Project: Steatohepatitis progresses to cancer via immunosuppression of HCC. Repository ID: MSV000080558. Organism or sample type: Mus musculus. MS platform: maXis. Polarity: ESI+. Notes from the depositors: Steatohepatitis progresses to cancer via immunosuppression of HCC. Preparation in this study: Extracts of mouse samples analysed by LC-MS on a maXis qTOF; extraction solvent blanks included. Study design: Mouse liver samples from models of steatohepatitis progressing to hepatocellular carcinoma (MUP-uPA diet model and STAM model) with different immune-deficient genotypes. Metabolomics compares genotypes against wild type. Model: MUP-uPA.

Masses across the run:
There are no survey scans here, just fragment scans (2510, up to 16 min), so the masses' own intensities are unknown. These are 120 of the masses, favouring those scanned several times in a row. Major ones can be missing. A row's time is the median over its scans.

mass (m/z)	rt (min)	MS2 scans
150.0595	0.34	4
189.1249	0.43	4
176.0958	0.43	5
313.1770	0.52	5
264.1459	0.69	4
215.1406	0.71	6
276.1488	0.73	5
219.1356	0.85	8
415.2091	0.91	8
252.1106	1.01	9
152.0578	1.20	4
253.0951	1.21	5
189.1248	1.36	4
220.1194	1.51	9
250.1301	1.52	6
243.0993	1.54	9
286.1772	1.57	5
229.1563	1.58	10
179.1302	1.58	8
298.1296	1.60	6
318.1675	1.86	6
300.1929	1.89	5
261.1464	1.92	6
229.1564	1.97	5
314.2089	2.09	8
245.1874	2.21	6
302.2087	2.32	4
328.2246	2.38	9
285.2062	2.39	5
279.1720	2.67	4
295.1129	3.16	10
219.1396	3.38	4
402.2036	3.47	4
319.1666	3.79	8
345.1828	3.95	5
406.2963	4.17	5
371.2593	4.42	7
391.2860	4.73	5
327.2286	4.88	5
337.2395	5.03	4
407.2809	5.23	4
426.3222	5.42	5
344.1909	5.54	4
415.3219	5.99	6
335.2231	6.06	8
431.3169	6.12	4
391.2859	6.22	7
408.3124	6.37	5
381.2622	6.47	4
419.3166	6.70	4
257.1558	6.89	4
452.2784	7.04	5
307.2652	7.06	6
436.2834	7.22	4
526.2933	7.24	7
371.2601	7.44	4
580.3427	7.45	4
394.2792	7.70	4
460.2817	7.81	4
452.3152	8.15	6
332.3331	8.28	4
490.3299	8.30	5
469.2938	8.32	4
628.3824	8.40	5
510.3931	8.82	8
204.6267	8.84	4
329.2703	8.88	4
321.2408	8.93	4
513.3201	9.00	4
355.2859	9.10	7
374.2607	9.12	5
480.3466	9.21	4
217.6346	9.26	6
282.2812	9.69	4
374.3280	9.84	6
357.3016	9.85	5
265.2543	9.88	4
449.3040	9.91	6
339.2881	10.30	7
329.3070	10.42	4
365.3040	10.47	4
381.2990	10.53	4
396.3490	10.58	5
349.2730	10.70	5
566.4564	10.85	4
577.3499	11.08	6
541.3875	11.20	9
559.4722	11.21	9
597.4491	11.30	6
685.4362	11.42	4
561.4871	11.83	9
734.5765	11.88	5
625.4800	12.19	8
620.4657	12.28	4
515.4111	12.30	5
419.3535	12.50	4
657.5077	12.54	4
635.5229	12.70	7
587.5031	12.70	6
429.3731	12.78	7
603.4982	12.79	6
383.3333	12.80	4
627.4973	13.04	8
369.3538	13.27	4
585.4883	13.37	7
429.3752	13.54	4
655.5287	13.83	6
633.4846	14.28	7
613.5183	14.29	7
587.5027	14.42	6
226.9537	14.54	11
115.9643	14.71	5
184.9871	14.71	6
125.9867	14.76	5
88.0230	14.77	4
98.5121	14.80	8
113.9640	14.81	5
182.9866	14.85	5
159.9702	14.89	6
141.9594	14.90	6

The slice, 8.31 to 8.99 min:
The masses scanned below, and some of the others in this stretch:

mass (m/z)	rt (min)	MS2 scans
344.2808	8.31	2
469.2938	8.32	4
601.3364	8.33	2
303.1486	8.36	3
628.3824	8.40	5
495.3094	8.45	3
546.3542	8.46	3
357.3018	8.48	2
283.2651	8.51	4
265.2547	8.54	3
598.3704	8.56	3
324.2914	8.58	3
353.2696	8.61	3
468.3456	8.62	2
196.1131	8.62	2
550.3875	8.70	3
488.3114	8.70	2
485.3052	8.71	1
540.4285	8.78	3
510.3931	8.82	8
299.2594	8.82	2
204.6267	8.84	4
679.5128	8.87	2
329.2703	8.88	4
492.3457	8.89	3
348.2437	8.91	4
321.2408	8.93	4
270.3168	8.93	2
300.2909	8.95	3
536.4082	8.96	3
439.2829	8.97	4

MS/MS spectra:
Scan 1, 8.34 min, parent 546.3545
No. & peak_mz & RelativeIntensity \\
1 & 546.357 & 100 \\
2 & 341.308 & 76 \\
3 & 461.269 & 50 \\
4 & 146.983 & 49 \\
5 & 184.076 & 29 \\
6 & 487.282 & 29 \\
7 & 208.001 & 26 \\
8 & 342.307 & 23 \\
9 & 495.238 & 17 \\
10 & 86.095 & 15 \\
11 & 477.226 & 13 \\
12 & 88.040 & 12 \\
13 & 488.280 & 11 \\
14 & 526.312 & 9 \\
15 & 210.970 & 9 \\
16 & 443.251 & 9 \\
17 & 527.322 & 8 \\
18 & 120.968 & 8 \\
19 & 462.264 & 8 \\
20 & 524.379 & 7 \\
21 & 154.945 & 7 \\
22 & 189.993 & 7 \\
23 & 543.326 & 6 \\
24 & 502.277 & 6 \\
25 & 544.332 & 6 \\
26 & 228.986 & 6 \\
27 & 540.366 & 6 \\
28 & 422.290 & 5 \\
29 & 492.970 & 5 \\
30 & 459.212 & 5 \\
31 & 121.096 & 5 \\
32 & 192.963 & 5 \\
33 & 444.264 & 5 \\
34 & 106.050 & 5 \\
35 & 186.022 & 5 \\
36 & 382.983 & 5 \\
Likely the lipid LPC 18:0 (C26H54NO7P, [M+Na]+). Confidence 0.74.
Peaks: 86.095 C5H12N+ | 88.040 C3H6NO2+ | 106.050 C3H8NO3+ | 120.968 C2H2O4P+ | 341.308 C21H41O3+ | 443.251 C21H41NaO6P+ | 462.264 C20H42NNaO7P+ | 487.282 C23H45NaO7P+ | 488.280 C22H44NNaO7P+ | 546.357 precursor

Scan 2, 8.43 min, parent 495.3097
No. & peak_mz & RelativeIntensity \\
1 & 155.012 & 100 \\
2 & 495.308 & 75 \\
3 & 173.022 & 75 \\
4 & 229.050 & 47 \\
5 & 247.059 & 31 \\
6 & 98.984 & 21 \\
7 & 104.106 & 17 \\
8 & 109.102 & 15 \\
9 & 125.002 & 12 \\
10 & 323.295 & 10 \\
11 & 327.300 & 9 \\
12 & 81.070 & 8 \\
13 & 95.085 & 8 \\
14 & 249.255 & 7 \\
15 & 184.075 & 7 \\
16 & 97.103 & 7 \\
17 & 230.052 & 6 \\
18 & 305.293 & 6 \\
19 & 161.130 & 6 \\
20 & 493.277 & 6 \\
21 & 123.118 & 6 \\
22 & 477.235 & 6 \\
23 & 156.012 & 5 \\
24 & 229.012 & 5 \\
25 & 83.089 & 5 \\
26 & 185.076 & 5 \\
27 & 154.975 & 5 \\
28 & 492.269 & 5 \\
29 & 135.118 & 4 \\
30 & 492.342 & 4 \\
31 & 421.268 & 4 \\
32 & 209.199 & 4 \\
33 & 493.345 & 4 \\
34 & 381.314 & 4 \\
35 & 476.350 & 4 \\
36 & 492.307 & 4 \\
Likely the lipid LPG O-18:2 (C24H47O8P, [M+H]+). Confidence 0.72.
Peaks: 81.070 C6H9+ | 95.085 C7H11+ | 97.103 C7H13+ | 98.984 H4O4P+ | 109.102 C8H13+ | 123.118 C9H15+ | 125.002 C2H6O4P+ | 135.118 C10H15+ | 154.975 C2H4O6P+ | 323.295 C21H39O2+ | 495.308 precursor

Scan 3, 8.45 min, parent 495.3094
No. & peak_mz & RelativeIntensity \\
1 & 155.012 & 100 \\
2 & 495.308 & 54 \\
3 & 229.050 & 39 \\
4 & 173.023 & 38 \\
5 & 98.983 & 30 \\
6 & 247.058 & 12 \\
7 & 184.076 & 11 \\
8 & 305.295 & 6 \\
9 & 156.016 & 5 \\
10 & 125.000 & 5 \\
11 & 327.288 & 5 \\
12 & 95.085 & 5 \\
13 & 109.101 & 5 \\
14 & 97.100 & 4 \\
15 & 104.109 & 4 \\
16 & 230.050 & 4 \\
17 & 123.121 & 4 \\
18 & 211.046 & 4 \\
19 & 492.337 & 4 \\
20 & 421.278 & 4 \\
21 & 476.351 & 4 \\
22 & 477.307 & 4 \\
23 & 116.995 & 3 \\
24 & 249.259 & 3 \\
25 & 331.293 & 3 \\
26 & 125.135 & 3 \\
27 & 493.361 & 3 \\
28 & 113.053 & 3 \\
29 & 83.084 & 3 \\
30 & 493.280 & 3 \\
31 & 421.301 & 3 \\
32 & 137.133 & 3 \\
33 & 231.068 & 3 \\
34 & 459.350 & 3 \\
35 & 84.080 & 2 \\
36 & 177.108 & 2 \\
C24H48O8P+; most likely C24H47O8P as [M+H]+. No structure assigned. Confidence 0.93. Likely class: Glycerophospholipids.
Peaks: 95.085 C7H11+ | 109.101 C8H13+ | 125.000 C2H6O4P+ | 247.058 C6H16O8P+ | 327.288 C20H39O3+ | 495.308 precursor

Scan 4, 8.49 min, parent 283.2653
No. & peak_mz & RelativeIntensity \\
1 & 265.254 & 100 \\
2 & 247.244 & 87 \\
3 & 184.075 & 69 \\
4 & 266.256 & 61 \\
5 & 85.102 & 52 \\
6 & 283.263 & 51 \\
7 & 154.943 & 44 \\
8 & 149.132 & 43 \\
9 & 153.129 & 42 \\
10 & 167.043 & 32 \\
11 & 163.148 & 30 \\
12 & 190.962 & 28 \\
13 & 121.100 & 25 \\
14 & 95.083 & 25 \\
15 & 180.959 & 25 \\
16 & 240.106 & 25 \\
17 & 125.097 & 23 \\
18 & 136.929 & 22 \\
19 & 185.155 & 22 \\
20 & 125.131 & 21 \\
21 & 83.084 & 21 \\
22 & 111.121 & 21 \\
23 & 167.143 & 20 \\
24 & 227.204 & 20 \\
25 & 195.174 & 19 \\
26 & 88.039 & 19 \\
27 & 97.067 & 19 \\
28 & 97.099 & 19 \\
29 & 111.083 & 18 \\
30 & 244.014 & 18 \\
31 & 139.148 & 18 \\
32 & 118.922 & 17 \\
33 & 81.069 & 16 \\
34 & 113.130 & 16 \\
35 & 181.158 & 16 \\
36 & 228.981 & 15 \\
Neutral losses: H2O to 265.254, 2 H2O to 247.244, C4H8 to 227.204. Fragments with one fitting formula: 139.148 C10H19+, 97.067 C6H9O+, 85.102 C6H13+, 83.084 C6H11+.

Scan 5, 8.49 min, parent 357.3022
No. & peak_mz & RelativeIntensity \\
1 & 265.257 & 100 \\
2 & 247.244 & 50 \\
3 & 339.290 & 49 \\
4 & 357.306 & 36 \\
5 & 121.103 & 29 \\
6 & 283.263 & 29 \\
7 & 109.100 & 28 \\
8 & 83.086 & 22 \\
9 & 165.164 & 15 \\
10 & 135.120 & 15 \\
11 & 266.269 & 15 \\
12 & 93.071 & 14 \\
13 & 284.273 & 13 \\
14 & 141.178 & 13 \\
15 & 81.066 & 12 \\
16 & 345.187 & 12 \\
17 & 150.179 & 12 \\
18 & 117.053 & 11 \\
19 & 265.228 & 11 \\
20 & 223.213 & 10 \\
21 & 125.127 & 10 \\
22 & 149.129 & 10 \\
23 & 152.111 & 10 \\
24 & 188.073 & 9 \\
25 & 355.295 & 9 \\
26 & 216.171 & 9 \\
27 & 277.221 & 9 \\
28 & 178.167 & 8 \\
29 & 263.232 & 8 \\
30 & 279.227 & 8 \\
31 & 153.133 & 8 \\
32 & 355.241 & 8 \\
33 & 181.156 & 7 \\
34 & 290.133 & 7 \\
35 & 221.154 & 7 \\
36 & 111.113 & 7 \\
Ion formula C21H41O4+; adduct and structure open. Confidence 0.94.
Peaks: 83.086 C6H11+ | 93.071 C7H9+ | 109.100 C8H13+ | 117.053 C5H9O3+ | 121.103 C9H13+ | 165.164 C12H21+ | 247.244 C18H31+ | 283.263 C18H35O2+ | 339.290 C21H39O3+

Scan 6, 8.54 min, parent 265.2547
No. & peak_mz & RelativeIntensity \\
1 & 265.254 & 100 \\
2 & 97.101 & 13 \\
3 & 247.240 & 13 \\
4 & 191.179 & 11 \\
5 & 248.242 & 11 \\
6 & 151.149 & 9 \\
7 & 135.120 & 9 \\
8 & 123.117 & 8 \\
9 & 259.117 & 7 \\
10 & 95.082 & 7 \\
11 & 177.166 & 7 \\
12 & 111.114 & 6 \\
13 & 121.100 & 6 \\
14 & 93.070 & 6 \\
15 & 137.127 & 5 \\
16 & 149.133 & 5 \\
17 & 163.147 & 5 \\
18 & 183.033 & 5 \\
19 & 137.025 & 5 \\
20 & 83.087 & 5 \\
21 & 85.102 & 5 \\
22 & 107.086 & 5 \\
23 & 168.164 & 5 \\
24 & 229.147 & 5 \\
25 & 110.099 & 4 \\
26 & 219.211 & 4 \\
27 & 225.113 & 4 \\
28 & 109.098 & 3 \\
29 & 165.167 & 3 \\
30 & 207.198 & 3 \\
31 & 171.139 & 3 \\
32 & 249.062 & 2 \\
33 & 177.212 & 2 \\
Ion formula C18H33O+; adduct and structure open.

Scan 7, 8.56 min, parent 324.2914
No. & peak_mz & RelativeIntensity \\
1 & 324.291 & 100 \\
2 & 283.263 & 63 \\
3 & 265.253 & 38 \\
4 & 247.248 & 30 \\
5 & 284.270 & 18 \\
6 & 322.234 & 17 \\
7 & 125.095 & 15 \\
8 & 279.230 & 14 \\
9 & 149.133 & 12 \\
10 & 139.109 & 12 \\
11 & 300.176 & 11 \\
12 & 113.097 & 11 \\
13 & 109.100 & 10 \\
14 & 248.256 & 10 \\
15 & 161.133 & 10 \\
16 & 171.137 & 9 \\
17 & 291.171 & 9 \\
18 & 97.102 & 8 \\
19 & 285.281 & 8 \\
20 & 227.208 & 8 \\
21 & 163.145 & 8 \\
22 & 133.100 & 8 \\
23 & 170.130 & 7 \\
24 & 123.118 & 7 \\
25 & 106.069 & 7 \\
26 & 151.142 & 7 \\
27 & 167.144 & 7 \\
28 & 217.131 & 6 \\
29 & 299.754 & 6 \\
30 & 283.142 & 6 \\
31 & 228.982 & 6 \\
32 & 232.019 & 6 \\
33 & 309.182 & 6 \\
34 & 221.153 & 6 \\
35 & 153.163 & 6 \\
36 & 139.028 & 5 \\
Tentative composition C20H38NO2+. Confidence 0.67.
Peaks: 97.102 C7H13+ | 113.097 C7H13O+ | 123.118 C9H15+ | 149.133 C11H17+ | 153.163 C11H21+ | 161.133 C12H17+ | 167.144 C11H19O+ | 171.137 C10H19O2+ | 265.253 C18H33O+ | 283.263 C18H35O2+ | 285.281 C18H37O2+ | 324.291 precursor

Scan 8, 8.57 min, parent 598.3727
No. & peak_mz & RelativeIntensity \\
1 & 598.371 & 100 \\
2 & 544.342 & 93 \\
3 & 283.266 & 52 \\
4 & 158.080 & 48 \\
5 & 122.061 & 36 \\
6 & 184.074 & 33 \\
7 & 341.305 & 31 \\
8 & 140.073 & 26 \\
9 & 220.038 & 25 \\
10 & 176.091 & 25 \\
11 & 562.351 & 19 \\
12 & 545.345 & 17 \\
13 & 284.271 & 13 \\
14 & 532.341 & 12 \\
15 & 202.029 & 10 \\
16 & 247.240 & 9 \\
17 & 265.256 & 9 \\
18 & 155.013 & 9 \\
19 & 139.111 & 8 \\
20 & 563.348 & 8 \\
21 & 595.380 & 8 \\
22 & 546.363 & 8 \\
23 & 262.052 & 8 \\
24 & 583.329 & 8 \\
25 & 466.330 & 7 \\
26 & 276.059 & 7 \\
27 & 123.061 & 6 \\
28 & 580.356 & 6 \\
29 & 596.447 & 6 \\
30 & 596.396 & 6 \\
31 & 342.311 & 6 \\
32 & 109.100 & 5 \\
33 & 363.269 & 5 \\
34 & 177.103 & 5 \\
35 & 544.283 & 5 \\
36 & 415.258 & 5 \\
Neutral losses: 2 H2O to 562.351, 3 H2O to 544.342.

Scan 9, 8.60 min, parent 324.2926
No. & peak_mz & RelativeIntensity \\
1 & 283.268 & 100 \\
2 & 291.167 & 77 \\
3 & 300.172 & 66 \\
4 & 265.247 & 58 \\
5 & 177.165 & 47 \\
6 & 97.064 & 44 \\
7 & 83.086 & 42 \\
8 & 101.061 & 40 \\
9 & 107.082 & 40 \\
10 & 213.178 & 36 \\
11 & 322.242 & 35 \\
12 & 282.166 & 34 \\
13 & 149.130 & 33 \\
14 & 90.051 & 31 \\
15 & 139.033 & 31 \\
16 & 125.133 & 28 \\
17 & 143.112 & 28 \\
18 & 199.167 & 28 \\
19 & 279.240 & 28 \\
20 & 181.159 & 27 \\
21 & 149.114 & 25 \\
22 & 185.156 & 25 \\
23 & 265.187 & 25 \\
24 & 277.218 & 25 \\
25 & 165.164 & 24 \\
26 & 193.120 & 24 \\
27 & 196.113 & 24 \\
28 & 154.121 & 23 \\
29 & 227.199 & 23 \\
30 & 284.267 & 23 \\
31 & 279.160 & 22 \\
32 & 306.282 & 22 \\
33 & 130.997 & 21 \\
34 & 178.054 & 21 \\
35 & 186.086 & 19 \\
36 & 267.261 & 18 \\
Neutral losses: H2O to 306.282. Fragments with one fitting formula: 125.133 C9H17+, 83.086 C6H11+.

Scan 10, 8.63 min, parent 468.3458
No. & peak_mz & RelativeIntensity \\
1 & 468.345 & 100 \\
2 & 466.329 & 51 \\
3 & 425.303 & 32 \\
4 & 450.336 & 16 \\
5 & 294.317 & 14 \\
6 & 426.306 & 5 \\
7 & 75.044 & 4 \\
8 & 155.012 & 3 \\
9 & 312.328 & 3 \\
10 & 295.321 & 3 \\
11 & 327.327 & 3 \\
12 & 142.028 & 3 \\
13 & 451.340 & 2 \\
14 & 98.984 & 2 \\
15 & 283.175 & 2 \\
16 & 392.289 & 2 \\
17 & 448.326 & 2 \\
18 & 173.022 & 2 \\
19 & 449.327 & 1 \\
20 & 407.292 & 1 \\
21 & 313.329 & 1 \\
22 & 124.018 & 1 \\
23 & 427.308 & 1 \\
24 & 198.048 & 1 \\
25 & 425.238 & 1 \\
Ion formula C23H51NO6P+; adduct and structure open. Confidence 1.00. Likely class: Glycerophospholipids.
Peaks: 75.044 C3H7O2+ | 98.984 H4O4P+ | 142.028 C2H9NO4P+ | 294.317 C20H40N+ | 312.328 C20H42NO+ | 327.327 C21H43O2+ | 425.303 C21H46O6P+ | 450.336 C23H49NO5P+ | 468.345 precursor

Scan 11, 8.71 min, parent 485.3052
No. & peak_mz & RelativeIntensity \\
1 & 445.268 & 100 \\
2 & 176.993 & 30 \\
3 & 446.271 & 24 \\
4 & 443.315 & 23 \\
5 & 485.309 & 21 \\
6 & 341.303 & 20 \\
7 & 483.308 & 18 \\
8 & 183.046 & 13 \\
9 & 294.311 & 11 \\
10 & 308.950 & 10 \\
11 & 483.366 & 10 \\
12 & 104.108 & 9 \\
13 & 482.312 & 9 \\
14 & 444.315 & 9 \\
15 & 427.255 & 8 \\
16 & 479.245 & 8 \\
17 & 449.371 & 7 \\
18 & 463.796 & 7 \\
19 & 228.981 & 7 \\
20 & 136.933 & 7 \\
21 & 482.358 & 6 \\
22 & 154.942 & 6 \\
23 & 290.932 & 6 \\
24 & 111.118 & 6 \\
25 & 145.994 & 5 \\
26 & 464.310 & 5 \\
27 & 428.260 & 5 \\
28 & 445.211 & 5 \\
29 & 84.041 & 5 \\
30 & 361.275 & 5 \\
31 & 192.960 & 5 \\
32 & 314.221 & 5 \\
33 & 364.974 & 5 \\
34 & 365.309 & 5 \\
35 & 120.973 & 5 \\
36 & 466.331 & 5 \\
Fragments with one fitting formula: 111.118 C8H15+, 104.108 C5H14NO+.

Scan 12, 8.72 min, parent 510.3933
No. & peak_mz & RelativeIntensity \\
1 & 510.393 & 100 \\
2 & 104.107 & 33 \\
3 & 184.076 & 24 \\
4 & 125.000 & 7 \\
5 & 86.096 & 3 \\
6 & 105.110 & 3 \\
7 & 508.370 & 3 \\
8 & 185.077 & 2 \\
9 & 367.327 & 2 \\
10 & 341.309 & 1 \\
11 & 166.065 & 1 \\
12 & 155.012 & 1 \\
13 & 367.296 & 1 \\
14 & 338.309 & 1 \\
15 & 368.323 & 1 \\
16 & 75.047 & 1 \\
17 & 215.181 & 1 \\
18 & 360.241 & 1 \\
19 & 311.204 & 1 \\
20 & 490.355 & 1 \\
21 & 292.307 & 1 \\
Likely the lipid LPC O-18:0 (C26H56NO6P, [M+H]+). Confidence 0.76.
Peaks: 86.096 C5H12N+ | 104.107 C5H14NO+ | 125.000 C2H6O4P+ | 510.393 precursor

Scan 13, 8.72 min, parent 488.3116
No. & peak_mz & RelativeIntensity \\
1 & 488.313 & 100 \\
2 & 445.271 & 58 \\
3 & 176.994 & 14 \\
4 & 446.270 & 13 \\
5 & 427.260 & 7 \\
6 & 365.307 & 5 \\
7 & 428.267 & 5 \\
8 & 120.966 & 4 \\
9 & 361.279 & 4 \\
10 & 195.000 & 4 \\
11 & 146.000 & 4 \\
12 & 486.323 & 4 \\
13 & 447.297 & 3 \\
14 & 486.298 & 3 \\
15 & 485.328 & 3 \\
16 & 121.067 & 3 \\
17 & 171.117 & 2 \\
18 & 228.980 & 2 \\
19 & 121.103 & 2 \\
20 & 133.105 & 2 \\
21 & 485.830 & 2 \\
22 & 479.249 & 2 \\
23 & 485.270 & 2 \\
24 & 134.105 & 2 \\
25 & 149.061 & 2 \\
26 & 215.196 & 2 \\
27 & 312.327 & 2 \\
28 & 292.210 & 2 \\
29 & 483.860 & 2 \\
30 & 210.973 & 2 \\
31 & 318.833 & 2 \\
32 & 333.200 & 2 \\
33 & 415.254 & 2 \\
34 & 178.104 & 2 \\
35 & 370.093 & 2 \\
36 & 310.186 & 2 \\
Tentatively the lipid LPE O-18:1 (C23H48NO6P, [M+Na]+). Confidence 0.67.
Peaks: 121.067 C8H9O+ | 121.103 C9H13+ | 171.117 C13H15+ | 427.260 C21H41NaO5P+ | 445.271 C21H43NaO6P+ | 446.270 C20H42NNaO6P+ | 488.313 precursor

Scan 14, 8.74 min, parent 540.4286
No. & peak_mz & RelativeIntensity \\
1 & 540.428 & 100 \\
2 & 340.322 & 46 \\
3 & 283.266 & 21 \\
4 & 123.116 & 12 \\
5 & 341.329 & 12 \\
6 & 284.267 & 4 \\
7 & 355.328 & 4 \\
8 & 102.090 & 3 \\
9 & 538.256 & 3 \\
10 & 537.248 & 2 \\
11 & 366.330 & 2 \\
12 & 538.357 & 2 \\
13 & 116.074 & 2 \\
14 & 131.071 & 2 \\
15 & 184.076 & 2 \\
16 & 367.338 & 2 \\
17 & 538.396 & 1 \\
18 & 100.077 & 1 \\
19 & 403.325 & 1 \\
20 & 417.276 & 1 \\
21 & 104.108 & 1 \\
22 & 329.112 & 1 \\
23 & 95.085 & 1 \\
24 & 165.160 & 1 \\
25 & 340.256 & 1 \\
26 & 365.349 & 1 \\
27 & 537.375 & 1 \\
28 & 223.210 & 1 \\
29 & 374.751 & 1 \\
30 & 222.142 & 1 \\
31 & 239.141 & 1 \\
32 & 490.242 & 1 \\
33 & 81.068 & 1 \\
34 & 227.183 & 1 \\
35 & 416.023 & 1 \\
C31H58NO6+; most likely C31H57NO6 as [M+H]+. No structure assigned. Confidence 0.78. Likely class: Fatty Acyls.
Peaks: 123.116 C9H15+ | 131.071 C6H11O3+ | 283.266 C18H35O2+ | 340.322 C21H42NO2+ | 540.428 precursor
Candidates for C31H57NO6 [M+H]+, with the chance of each: CCCCCCCCCCCCCCCC(=O)OCCN1C(C)(C)CC(OC(=O)CCC(=O)O)CC1(C)C (in silico) 23% | other 77%

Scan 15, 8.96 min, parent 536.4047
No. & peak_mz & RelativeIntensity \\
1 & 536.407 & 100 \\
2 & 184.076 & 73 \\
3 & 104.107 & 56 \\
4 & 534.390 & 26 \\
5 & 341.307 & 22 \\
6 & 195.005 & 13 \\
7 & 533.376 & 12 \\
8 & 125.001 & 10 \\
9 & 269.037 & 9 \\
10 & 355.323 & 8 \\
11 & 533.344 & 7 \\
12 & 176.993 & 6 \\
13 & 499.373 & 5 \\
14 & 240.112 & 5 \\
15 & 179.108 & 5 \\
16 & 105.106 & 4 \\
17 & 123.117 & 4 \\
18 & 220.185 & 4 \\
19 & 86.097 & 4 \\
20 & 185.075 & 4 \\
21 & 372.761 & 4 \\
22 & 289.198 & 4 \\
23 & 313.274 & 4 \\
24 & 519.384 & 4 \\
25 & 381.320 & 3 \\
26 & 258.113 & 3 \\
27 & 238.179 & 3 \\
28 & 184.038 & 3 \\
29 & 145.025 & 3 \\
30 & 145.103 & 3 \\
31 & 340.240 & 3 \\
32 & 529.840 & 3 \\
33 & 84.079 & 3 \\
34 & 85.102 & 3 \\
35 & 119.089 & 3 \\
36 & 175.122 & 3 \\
Ion formula C28H59NO6P+; adduct and structure open. A better scan would help confirm this.

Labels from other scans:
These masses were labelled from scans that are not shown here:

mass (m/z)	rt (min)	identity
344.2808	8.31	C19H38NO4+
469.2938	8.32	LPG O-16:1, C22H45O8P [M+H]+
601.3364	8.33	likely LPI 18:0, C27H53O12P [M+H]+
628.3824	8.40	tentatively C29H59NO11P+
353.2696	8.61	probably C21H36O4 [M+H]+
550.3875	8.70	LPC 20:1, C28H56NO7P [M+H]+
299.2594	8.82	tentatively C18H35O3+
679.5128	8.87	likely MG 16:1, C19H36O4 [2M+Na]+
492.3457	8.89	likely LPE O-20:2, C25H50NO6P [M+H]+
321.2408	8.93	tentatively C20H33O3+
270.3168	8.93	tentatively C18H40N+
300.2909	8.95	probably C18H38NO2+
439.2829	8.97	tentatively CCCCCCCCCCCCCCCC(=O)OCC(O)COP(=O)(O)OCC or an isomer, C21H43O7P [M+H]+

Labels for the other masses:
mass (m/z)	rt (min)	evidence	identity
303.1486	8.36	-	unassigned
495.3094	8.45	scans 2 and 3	likely LPG O-18:2, C24H47O8P [M+H]+
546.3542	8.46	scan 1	likely LPC 18:0, C26H54NO7P [M+Na]+
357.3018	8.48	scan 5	C21H41O4+
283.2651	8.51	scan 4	unassigned
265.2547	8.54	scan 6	probably C18H33O+
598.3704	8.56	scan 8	unassigned
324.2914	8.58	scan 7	tentatively C20H38NO2+
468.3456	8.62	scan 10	C23H51NO6P+
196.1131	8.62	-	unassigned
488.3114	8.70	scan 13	tentatively LPE O-18:1, C23H48NO6P [M+Na]+
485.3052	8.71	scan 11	unassigned
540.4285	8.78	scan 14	probably C31H57NO6 [M+H]+
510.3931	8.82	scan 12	likely LPC O-18:0, C26H56NO6P [M+H]+
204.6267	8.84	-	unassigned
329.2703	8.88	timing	probably [M+H]+ of the molecule that gives 679.5128 (likely MG 16:1)
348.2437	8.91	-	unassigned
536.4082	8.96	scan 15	probably C28H59NO6P+

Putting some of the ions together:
- At 8.87 min, 2 masses probably come from one molecule, likely MG 16:1 (C19H36O4): 679.5128 [2M+Na]+ and 329.2703 [M+H]+.